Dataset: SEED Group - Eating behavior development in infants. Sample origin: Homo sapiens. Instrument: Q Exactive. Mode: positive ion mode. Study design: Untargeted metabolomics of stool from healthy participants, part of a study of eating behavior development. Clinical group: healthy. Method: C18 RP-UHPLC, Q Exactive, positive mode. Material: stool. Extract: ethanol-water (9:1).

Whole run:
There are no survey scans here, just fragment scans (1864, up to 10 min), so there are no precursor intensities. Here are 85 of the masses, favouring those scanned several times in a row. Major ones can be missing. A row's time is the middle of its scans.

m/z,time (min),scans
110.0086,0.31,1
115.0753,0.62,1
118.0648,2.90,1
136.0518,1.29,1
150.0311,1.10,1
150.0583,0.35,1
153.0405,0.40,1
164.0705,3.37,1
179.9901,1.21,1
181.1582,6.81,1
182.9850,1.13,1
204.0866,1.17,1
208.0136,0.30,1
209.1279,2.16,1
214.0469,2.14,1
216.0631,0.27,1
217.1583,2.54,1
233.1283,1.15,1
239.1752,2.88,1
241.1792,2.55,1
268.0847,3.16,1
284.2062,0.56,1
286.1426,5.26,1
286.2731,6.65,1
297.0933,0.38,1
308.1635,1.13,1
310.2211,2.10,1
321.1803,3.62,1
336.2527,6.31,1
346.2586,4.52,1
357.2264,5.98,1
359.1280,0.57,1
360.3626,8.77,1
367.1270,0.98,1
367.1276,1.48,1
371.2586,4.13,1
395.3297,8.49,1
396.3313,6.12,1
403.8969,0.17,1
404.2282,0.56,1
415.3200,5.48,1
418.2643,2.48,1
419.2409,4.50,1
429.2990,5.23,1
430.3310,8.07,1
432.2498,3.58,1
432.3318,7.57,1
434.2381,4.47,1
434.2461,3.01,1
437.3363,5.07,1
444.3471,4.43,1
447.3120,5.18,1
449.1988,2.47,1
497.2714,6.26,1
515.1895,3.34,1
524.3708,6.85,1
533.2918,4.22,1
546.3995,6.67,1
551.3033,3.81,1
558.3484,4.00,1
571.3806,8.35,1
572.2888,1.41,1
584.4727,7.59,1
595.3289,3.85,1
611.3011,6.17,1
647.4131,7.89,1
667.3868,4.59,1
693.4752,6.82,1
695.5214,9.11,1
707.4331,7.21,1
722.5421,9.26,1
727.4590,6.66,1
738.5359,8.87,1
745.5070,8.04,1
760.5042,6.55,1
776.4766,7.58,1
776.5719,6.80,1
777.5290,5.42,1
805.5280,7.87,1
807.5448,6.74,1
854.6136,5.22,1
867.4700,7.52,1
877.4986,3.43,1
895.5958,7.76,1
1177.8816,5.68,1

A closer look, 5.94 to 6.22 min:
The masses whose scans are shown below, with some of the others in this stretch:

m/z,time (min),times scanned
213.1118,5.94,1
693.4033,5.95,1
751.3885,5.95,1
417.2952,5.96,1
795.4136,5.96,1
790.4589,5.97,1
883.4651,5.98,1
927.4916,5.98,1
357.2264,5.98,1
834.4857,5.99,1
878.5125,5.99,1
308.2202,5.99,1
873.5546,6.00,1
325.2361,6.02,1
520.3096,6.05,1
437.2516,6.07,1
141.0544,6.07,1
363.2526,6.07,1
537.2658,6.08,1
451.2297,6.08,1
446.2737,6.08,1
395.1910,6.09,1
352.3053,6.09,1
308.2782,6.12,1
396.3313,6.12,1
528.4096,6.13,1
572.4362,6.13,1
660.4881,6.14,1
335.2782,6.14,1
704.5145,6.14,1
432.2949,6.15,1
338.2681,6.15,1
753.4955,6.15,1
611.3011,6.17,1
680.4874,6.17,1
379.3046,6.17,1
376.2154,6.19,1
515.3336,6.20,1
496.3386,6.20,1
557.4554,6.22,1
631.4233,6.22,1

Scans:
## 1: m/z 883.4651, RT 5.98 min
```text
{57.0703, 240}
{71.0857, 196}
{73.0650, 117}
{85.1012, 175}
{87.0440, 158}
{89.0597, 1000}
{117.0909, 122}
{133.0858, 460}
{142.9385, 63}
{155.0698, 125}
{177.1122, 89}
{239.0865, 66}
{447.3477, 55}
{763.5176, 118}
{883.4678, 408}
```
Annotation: Small ions: 89.0597 C4H9O2+, 87.0440 C4H7O2+, 85.1012 C6H13+, 73.0650 C4H9O+, 71.0857 C5H11+, 57.0703 C4H9+. Possible markers: 89.0597 (polyethylene glycol unit).

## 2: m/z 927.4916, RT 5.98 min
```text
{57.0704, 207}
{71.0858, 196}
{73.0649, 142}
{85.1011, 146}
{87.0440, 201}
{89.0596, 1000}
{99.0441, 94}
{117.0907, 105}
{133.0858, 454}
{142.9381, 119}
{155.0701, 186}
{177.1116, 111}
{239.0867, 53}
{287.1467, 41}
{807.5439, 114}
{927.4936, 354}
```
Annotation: Small ions: 133.0858 C6H13O3+, 99.0441 C5H7O2+, 89.0596 C4H9O2+, 87.0440 C4H7O2+, 85.1011 C6H13+, 73.0649 C4H9O+, 71.0858 C5H11+, 57.0704 C4H9+. Possible markers: 133.0858 (polyethylene glycol unit), 89.0596 (polyethylene glycol unit).

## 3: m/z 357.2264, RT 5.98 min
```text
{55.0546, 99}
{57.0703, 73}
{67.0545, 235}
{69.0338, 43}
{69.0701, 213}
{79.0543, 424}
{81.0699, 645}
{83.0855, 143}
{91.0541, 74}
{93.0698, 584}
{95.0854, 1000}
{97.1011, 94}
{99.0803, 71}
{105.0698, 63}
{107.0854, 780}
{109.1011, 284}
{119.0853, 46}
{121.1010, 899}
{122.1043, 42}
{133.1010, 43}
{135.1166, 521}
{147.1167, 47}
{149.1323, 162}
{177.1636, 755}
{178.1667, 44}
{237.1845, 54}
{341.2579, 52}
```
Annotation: Ion C19H33O6+, likely [M+H]+ of C19H32O6; structure open.
Peak formulas, by exact mass: 55.0546: C4H7+; 57.0703: C4H9+; 67.0545: C5H7+; 69.0338: C4H5O+; 69.0701: C5H9+; 79.0543: C6H7+; 81.0699: C6H9+; 83.0855: C6H11+; 91.0541: C7H7+; 93.0698: C7H9+; 95.0854: C7H11+; 97.1011: C7H13+; 99.0803: C6H11O+; 105.0698: C8H9+; 107.0854: C8H11+; 109.1011: C8H13+; 119.0853: C9H11+; 121.1010: C9H13+; 133.1010: C10H13+; 135.1166: C10H15+; 147.1167: C11H15+; 149.1323: C11H17+; 177.1636: C13H21+; 237.1845: C15H25O2+

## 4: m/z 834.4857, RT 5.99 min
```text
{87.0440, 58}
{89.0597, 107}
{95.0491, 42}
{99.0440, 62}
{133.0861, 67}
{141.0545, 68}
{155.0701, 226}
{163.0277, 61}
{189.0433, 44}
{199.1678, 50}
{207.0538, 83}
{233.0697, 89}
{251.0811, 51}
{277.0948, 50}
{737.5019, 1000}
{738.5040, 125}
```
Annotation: Small ions: 141.0545 C7H9O3+, 133.0861 C6H13O3+, 99.0440 C5H7O2+, 89.0597 C4H9O2+, 87.0440 C4H7O2+.

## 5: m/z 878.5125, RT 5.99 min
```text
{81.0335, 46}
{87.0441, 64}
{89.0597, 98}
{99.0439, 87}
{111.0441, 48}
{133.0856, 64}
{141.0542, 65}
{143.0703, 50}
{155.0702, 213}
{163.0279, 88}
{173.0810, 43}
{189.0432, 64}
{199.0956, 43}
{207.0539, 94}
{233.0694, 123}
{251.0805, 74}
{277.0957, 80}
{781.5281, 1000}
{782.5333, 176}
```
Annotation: Small ions: 155.0702 C8H11O3+, 143.0703 C7H11O3+, 89.0597 C4H9O2+, 87.0441 C4H7O2+.

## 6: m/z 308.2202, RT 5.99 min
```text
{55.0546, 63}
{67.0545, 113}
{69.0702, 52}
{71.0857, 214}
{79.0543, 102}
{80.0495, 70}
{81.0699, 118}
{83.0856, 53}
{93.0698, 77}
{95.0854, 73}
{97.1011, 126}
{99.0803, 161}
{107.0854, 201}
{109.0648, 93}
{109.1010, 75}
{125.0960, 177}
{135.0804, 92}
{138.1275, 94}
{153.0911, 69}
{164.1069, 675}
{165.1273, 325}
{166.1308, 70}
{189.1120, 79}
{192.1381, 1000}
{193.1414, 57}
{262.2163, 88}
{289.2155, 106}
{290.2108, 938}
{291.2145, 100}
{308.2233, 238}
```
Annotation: Ion formula C18H30NO3+; adduct and structure open.
Peak formulas, by exact mass: 55.0546: C4H7+; 67.0545: C5H7+; 69.0702: C5H9+; 71.0857: C5H11+; 79.0543: C6H7+; 80.0495: C5H6N+; 81.0699: C6H9+; 83.0856: C6H11+; 93.0698: C7H9+; 95.0854: C7H11+; 97.1011: C7H13+; 99.0803: C6H11O+; 107.0854: C8H11+; 109.0648: C7H9O+; 109.1010: C8H13+; 125.0960: C8H13O+; 135.0804: C9H11O+; 138.1275: C9H16N+; 153.0911: C9H13O2+; 164.1069: C10H14NO+; 165.1273: C11H17O+; 192.1381: C12H18NO+; 262.2163: C17H28NO+; 290.2108: C18H28NO2+; 308.2233: precursor

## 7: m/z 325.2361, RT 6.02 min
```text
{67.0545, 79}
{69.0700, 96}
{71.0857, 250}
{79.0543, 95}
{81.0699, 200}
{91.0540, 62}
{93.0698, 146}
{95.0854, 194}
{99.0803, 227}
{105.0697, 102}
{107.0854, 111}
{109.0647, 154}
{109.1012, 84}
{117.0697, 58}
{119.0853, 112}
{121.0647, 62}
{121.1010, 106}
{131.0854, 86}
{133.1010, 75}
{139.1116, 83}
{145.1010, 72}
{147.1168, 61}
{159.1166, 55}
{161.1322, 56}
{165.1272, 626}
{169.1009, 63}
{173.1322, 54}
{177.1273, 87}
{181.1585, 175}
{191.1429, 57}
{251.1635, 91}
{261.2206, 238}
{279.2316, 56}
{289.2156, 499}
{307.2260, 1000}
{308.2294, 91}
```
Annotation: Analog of FA 18:2;O; mass difference +27.9949, +CO. That gives C19H32O4 ([M+H]+). The formula is firmer than the structure.
Peak formulas, by exact mass: 67.0545: C5H7+; 69.0700: C5H9+; 71.0857: C5H11+; 79.0543: C6H7+; 81.0699: C6H9+; 91.0540: C7H7+; 93.0698: C7H9+; 95.0854: C7H11+; 99.0803: C6H11O+; 105.0697: C8H9+; 107.0854: C8H11+; 109.0647: C7H9O+; 109.1012: C8H13+; 119.0853: C9H11+; 121.0647: C8H9O+; 121.1010: C9H13+; 131.0854: C10H11+; 133.1010: C10H13+; 145.1010: C11H13+; 147.1168: C11H15+; 161.1322: C12H17+; 165.1272: C11H17O+; 173.1322: C13H17+; 177.1273: C12H17O+; 181.1585: C12H21O+; 191.1429: C13H19O+; 261.2206: C18H29O+; 279.2316: C18H31O2+; 289.2156: C19H29O2+; 307.2260: C19H31O3+

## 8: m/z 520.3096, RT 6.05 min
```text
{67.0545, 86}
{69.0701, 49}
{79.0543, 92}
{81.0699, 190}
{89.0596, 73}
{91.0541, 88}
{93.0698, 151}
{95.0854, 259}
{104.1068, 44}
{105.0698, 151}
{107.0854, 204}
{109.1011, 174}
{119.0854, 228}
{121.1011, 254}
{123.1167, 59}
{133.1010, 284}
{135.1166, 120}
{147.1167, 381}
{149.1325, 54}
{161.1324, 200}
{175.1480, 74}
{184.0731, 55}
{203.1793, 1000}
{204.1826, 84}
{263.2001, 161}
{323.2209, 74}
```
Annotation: Level 4: C25H42O10 | [M+NH4]+.
Peak formulas, by exact mass: 67.0545: C5H7+; 69.0701: C5H9+; 79.0543: C6H7+; 81.0699: C6H9+; 89.0596: C4H9O2+; 91.0541: C7H7+; 93.0698: C7H9+; 95.0854: C7H11+; 105.0698: C8H9+; 107.0854: C8H11+; 109.1011: C8H13+; 119.0854: C9H11+; 121.1011: C9H13+; 123.1167: C9H15+; 133.1010: C10H13+; 135.1166: C10H15+; 147.1167: C11H15+; 149.1325: C11H17+; 161.1324: C12H17+; 175.1480: C13H19+; 203.1793: C15H23+; 263.2001: C17H27O2+; 323.2209: C19H31O4+

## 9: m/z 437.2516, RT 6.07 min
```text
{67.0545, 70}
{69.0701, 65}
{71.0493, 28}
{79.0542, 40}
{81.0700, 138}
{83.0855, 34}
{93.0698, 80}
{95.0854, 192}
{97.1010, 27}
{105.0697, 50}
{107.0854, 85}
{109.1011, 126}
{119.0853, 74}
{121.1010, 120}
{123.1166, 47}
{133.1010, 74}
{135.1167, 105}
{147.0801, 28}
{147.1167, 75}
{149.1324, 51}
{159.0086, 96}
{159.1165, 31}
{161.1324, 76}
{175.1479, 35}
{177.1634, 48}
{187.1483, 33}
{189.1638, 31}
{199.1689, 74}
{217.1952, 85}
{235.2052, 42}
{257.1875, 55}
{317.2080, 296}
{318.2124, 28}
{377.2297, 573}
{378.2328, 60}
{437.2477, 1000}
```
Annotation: Precursor loses C2H4O2 to 377.2297. Small ions: 161.1324 C12H17+, 159.1165 C12H15+, 149.1324 C11H17+, 147.1167 C11H15+, 135.1167 C10H15+, 133.1010 C10H13+, 123.1166 C9H15+, 121.1010 C9H13+, 119.0853 C9H11+, 109.1011 C8H13+, 107.0854 C8H11+, 105.0697 C8H9+, 95.0854 C7H11+, 93.0698 C7H9+, 83.0855 C6H11+, 81.0700 C6H9+, 79.0542 C6H7+, 69.0701 C5H9+, 67.0545 C5H7+. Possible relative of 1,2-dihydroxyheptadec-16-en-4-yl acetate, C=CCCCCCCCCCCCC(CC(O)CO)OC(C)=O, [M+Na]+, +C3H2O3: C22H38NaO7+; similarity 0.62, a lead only.

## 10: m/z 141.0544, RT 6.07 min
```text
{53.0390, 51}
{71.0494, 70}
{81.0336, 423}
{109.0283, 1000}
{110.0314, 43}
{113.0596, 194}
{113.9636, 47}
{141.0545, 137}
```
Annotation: Ion C7H9O3+, likely [M+H]+ of C7H8O3; structure open.
Peak formulas, by exact mass: 53.0390: C4H5+; 71.0494: C4H7O+; 81.0336: C5H5O+; 109.0283: C6H5O2+; 113.0596: C6H9O2+; 141.0545: precursor

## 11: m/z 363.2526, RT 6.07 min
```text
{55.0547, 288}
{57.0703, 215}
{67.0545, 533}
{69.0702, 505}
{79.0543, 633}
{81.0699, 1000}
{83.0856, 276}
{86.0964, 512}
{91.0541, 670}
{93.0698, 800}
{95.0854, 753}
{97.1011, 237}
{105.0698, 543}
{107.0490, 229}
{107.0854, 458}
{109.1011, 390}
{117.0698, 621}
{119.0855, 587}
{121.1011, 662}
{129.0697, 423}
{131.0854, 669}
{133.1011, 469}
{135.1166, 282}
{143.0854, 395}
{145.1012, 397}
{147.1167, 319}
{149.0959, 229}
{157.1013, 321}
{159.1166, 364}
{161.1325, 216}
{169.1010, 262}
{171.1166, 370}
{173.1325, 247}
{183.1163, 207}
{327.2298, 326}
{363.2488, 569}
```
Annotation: Small ions: 173.1325 C13H17+, 171.1166 C13H15+, 161.1325 C12H17+, 159.1166 C12H15+, 157.1013 C12H13+, 147.1167 C11H15+, 145.1012 C11H13+, 143.0854 C11H11+, 135.1166 C10H15+, 133.1011 C10H13+, 131.0854 C10H11+, 129.0697 C10H9+, 121.1011 C9H13+, 119.0855 C9H11+, 117.0698 C9H9+, 109.1011 C8H13+, 107.0854 C8H11+, 105.0698 C8H9+, 97.1011 C7H13+, 95.0854 C7H11+, 93.0698 C7H9+, 91.0541 C7H7+, 86.0964 C5H12N+, 83.0856 C6H11+, 81.0699 C6H9+, 79.0543 C6H7+, 69.0702 C5H9+, 67.0545 C5H7+, 57.0703 C4H9+, 55.0547 C4H7+. Possible markers: 91.0541 (benzyl or tropylium), 86.0964 (leucine or isoleucine immonium).

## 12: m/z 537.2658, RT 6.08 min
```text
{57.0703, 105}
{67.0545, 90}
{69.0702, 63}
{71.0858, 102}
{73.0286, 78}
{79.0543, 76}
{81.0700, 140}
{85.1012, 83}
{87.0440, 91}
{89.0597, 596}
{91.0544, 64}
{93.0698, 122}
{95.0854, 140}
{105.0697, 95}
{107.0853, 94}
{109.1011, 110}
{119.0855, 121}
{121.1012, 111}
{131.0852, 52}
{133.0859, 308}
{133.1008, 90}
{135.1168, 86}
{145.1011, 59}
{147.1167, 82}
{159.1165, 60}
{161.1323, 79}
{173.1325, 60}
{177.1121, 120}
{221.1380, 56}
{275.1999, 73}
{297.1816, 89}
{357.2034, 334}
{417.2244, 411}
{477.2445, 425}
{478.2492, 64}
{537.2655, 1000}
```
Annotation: Ion C26H42NaO10+, likely [M+Na]+ of C26H42O10; structure open.
Peak formulas, by exact mass: 57.0703: C4H9+; 67.0545: C5H7+; 69.0702: C5H9+; 71.0858: C5H11+; 73.0286: C3H5O2+; 79.0543: C6H7+; 81.0700: C6H9+; 85.1012: C6H13+; 87.0440: C4H7O2+; 89.0597: C4H9O2+; 91.0544: C7H7+; 93.0698: C7H9+; 95.0854: C7H11+; 105.0697: C8H9+; 107.0853: C8H11+; 109.1011: C8H13+; 119.0855: C9H11+; 121.1012: C9H13+; 131.0852: C10H11+; 133.0859: C6H13O3+; 133.1008: C10H13+; 135.1168: C10H15+; 145.1011: C11H13+; 147.1167: C11H15+; 159.1165: C12H15+; 161.1323: C12H17+; 173.1325: C13H17+; 177.1121: C8H17O4+; 221.1380: C10H21O5+; 275.1999: C18H27O2+; 297.1816: C18H26NaO2+; 357.2034: C20H30NaO4+; 417.2244: C22H34NaO6+; 477.2445: C24H38NaO8+; 537.2655: precursor

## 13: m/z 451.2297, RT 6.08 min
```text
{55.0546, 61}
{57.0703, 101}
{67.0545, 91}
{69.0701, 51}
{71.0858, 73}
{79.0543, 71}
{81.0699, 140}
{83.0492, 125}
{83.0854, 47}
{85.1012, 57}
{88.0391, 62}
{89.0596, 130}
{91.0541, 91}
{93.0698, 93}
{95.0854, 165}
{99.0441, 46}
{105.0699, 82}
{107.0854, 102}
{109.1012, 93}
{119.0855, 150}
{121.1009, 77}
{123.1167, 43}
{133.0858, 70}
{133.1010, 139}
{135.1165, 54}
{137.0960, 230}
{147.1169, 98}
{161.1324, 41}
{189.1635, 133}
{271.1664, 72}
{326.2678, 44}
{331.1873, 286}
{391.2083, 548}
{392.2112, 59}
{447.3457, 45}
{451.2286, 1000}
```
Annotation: Ion C22H36NaO8+, likely [M+Na]+ of C22H36O8; structure open.
Possible structures for C22H36O8 [M+Na]+ (probability): CCCCCCC(OC(C)=O)C1CCC2C(OC(C)=O)CCC(OC(C)=O)C2(O)O1, p=0.20; CC(=O)OCC1OC(O)C(C2CC(C)CCC2C(C)C)C(OC(C)=O)C1OC(C)=O, p=0.06; something else, p=0.74
Peak formulas, by exact mass: 55.0546: C4H7+; 57.0703: C4H9+; 67.0545: C5H7+; 69.0701: C5H9+; 71.0858: C5H11+; 79.0543: C6H7+; 81.0699: C6H9+; 83.0492: C5H7O+; 83.0854: C6H11+; 85.1012: C6H13+; 89.0596: C4H9O2+; 91.0541: C7H7+; 93.0698: C7H9+; 95.0854: C7H11+; 99.0441: C5H7O2+; 105.0699: C8H9+; 107.0854: C8H11+; 109.1012: C8H13+; 119.0855: C9H11+; 121.1009: C9H13+; 123.1167: C9H15+; 133.0858: C6H13O3+; 133.1010: C10H13+; 135.1165: C10H15+; 137.0960: C9H13O+; 147.1169: C11H15+; 161.1324: C12H17+; 189.1635: C14H21+; 271.1664: C16H24NaO2+; 331.1873: C18H28NaO4+; 391.2083: C20H32NaO6+; 451.2286: precursor

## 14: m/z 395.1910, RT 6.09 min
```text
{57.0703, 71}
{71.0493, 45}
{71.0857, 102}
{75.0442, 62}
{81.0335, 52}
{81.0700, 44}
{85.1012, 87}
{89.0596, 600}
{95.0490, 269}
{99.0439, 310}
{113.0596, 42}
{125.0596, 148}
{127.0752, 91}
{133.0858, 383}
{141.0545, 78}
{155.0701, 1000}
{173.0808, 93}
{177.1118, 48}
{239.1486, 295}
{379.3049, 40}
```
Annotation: Ion C17H31O10+, likely [M+H]+ of C17H30O10; structure open.
Possible structures for C17H30O10 [M+H]+ (probability): COCC1OC(OC2C3COC(O3)C(OC)C2OC)C(OC)C(OC)C1O (in silico), p=0.10; COCC1OC(OC2C3COC(O3)C(O)C2OC)C(OC)C(OC)C1OC (in silico), p=0.03; COCC1OC(OC2C=C(OC)C(O)OC2CO)C(OC)C(OC)C1OC, p=0.03; COCC1OC(OC2C3COC(O3)C(OC)C2OC)C(O)C(OC)C1OC (in silico), p=0.03; something else, p=0.81
Peak formulas, by exact mass: 57.0703: C4H9+; 71.0493: C4H7O+; 71.0857: C5H11+; 75.0442: C3H7O2+; 81.0335: C5H5O+; 81.0700: C6H9+; 85.1012: C6H13+; 89.0596: C4H9O2+; 95.0490: C6H7O+; 99.0439: C5H7O2+; 113.0596: C6H9O2+; 125.0596: C7H9O2+; 127.0752: C7H11O2+; 133.0858: C6H13O3+; 141.0545: C7H9O3+; 155.0701: C8H11O3+; 173.0808: C8H13O4+; 177.1118: C8H17O4+; 239.1486: C10H23O6+

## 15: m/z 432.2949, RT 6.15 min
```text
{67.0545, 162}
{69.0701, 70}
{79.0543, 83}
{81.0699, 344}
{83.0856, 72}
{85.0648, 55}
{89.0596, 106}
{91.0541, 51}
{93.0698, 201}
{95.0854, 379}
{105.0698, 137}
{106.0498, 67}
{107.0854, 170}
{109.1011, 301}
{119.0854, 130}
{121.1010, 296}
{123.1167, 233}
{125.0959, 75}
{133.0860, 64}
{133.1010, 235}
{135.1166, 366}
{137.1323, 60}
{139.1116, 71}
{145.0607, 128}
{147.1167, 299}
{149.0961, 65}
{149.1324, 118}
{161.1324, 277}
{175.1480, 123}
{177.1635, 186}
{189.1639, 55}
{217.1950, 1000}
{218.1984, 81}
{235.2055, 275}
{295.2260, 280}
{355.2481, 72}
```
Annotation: Ion C22H42NO7+, likely [M+NH4]+ of C22H38O7; structure open.
Peak formulas, by exact mass: 67.0545: C5H7+; 69.0701: C5H9+; 79.0543: C6H7+; 81.0699: C6H9+; 83.0856: C6H11+; 85.0648: C5H9O+; 89.0596: C4H9O2+; 91.0541: C7H7+; 93.0698: C7H9+; 95.0854: C7H11+; 105.0698: C8H9+; 107.0854: C8H11+; 109.1011: C8H13+; 119.0854: C9H11+; 121.1010: C9H13+; 123.1167: C9H15+; 125.0959: C8H13O+; 133.0860: C6H13O3+; 133.1010: C10H13+; 135.1166: C10H15+; 137.1323: C10H17+; 139.1116: C9H15O+; 147.1167: C11H15+; 149.0961: C10H13O+; 149.1324: C11H17+; 161.1324: C12H17+; 175.1480: C13H19+; 177.1635: C13H21+; 189.1639: C14H21+; 217.1950: C16H25+; 235.2055: C16H27O+; 295.2260: C18H31O3+; 355.2481: C20H35O5+

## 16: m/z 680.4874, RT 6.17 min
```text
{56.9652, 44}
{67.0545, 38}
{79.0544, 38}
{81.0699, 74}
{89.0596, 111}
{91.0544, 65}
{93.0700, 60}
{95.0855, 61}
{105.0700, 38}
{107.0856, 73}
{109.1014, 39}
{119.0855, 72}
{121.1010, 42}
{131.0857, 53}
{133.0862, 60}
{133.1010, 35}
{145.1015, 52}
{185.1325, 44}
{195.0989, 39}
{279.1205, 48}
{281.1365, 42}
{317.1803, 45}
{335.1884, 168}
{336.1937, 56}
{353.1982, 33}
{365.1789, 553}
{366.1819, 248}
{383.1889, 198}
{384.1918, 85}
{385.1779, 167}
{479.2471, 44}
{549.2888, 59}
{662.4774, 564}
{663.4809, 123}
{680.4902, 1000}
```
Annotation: Best ion formula, uncertain: C42H66NO6+.
Peak formulas, by exact mass: 67.0545: C5H7+; 79.0544: C6H7+; 81.0699: C6H9+; 91.0544: C7H7+; 93.0700: C7H9+; 95.0855: C7H11+; 105.0700: C8H9+; 107.0856: C8H11+; 109.1014: C8H13+; 119.0855: C9H11+; 121.1010: C9H13+; 131.0857: C10H11+; 133.1010: C10H13+; 145.1015: C11H13+; 185.1325: C14H17+; 335.1884: C22H25NO2+•; 365.1789: C26H23NO+•; 662.4774: C42H64NO5+; 680.4902: precursor

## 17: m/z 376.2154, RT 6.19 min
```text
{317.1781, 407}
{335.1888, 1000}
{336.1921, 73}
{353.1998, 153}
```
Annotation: Tentative formulas, best first: C18H34NO5S+ 0.24.

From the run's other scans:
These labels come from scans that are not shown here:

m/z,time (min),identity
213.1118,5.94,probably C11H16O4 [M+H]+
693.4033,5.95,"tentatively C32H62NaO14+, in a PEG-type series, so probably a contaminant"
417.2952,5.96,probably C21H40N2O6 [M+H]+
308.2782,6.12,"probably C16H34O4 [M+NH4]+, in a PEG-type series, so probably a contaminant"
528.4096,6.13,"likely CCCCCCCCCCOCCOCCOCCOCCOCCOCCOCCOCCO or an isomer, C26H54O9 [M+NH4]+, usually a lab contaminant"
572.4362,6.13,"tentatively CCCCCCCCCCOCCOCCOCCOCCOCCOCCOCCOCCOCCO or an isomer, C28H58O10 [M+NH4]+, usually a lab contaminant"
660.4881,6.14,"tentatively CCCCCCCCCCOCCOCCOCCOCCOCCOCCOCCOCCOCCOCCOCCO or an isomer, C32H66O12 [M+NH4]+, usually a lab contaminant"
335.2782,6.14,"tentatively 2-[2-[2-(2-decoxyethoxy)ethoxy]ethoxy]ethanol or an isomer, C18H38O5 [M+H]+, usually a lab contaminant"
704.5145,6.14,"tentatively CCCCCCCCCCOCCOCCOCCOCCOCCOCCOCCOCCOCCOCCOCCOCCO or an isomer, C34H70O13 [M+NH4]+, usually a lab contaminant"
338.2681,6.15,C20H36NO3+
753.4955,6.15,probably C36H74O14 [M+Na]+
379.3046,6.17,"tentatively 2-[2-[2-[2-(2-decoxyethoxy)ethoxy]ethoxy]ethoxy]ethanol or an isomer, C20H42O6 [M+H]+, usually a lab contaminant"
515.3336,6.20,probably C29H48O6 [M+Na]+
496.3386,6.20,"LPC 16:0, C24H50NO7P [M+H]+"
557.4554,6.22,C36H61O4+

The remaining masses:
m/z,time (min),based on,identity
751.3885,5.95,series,"probably a PEG-type polymer or detergent, one of a series with steps of C2H4O"
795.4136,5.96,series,"probably a PEG-type polymer or detergent, one of a series with steps of C2H4O"
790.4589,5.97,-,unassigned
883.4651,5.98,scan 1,unassigned
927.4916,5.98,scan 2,unassigned
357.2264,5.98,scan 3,probably C19H32O6 [M+H]+
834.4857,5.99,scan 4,unassigned
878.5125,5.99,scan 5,unassigned
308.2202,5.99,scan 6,C18H30NO3+
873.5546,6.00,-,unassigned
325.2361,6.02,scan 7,probably C19H32O4 [M+H]+
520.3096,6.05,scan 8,probably C25H42O10 [M+NH4]+
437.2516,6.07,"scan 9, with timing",probably [M+Na]+ of the molecule that gives 432.2949 (C22H38O7)
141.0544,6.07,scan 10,probably C7H8O3 [M+H]+
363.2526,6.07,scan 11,unassigned
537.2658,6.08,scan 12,probably C26H42O10 [M+Na]+
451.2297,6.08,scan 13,probably C22H36O8 [M+Na]+
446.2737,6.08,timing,probably [M+NH4]+ of the molecule that gives 451.2297 (C22H36O8)
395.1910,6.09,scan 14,probably C17H30O10 [M+H]+
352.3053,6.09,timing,"probably [M+NH4]+ of the molecule that gives 335.2782 (C18H38O5), usually a lab contaminant"
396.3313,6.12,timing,"probably [M+NH4]+ of the molecule that gives 379.3046 (C20H42O6), usually a lab contaminant"
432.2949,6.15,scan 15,probably C22H38O7 [M+NH4]+
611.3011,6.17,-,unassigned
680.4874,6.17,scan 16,tentatively C42H66NO6+
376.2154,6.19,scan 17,unassigned
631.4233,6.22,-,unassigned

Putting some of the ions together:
- At 6.08 min, 2 masses probably come from one molecule, C22H36O8: 451.2297 [M+Na]+ and 446.2737 [M+NH4]+.
- At 6.14 min, 2 masses probably come from one molecule, tentatively 2-[2-[2-(2-decoxyethoxy)ethoxy]ethoxy]ethanol or an isomer (C18H38O5), usually a lab contaminant: 335.2782 [M+H]+ and 352.3053 [M+NH4]+.
- At 6.15 min, 2 masses probably come from one molecule, C22H38O7: 432.2949 [M+NH4]+ and 437.2516 [M+Na]+.
- At 6.17 min, 2 masses probably come from one molecule, tentatively 2-[2-[2-[2-(2-decoxyethoxy)ethoxy]ethoxy]ethoxy]ethanol or an isomer (C20H42O6), usually a lab contaminant: 379.3046 [M+H]+ and 396.3313 [M+NH4]+.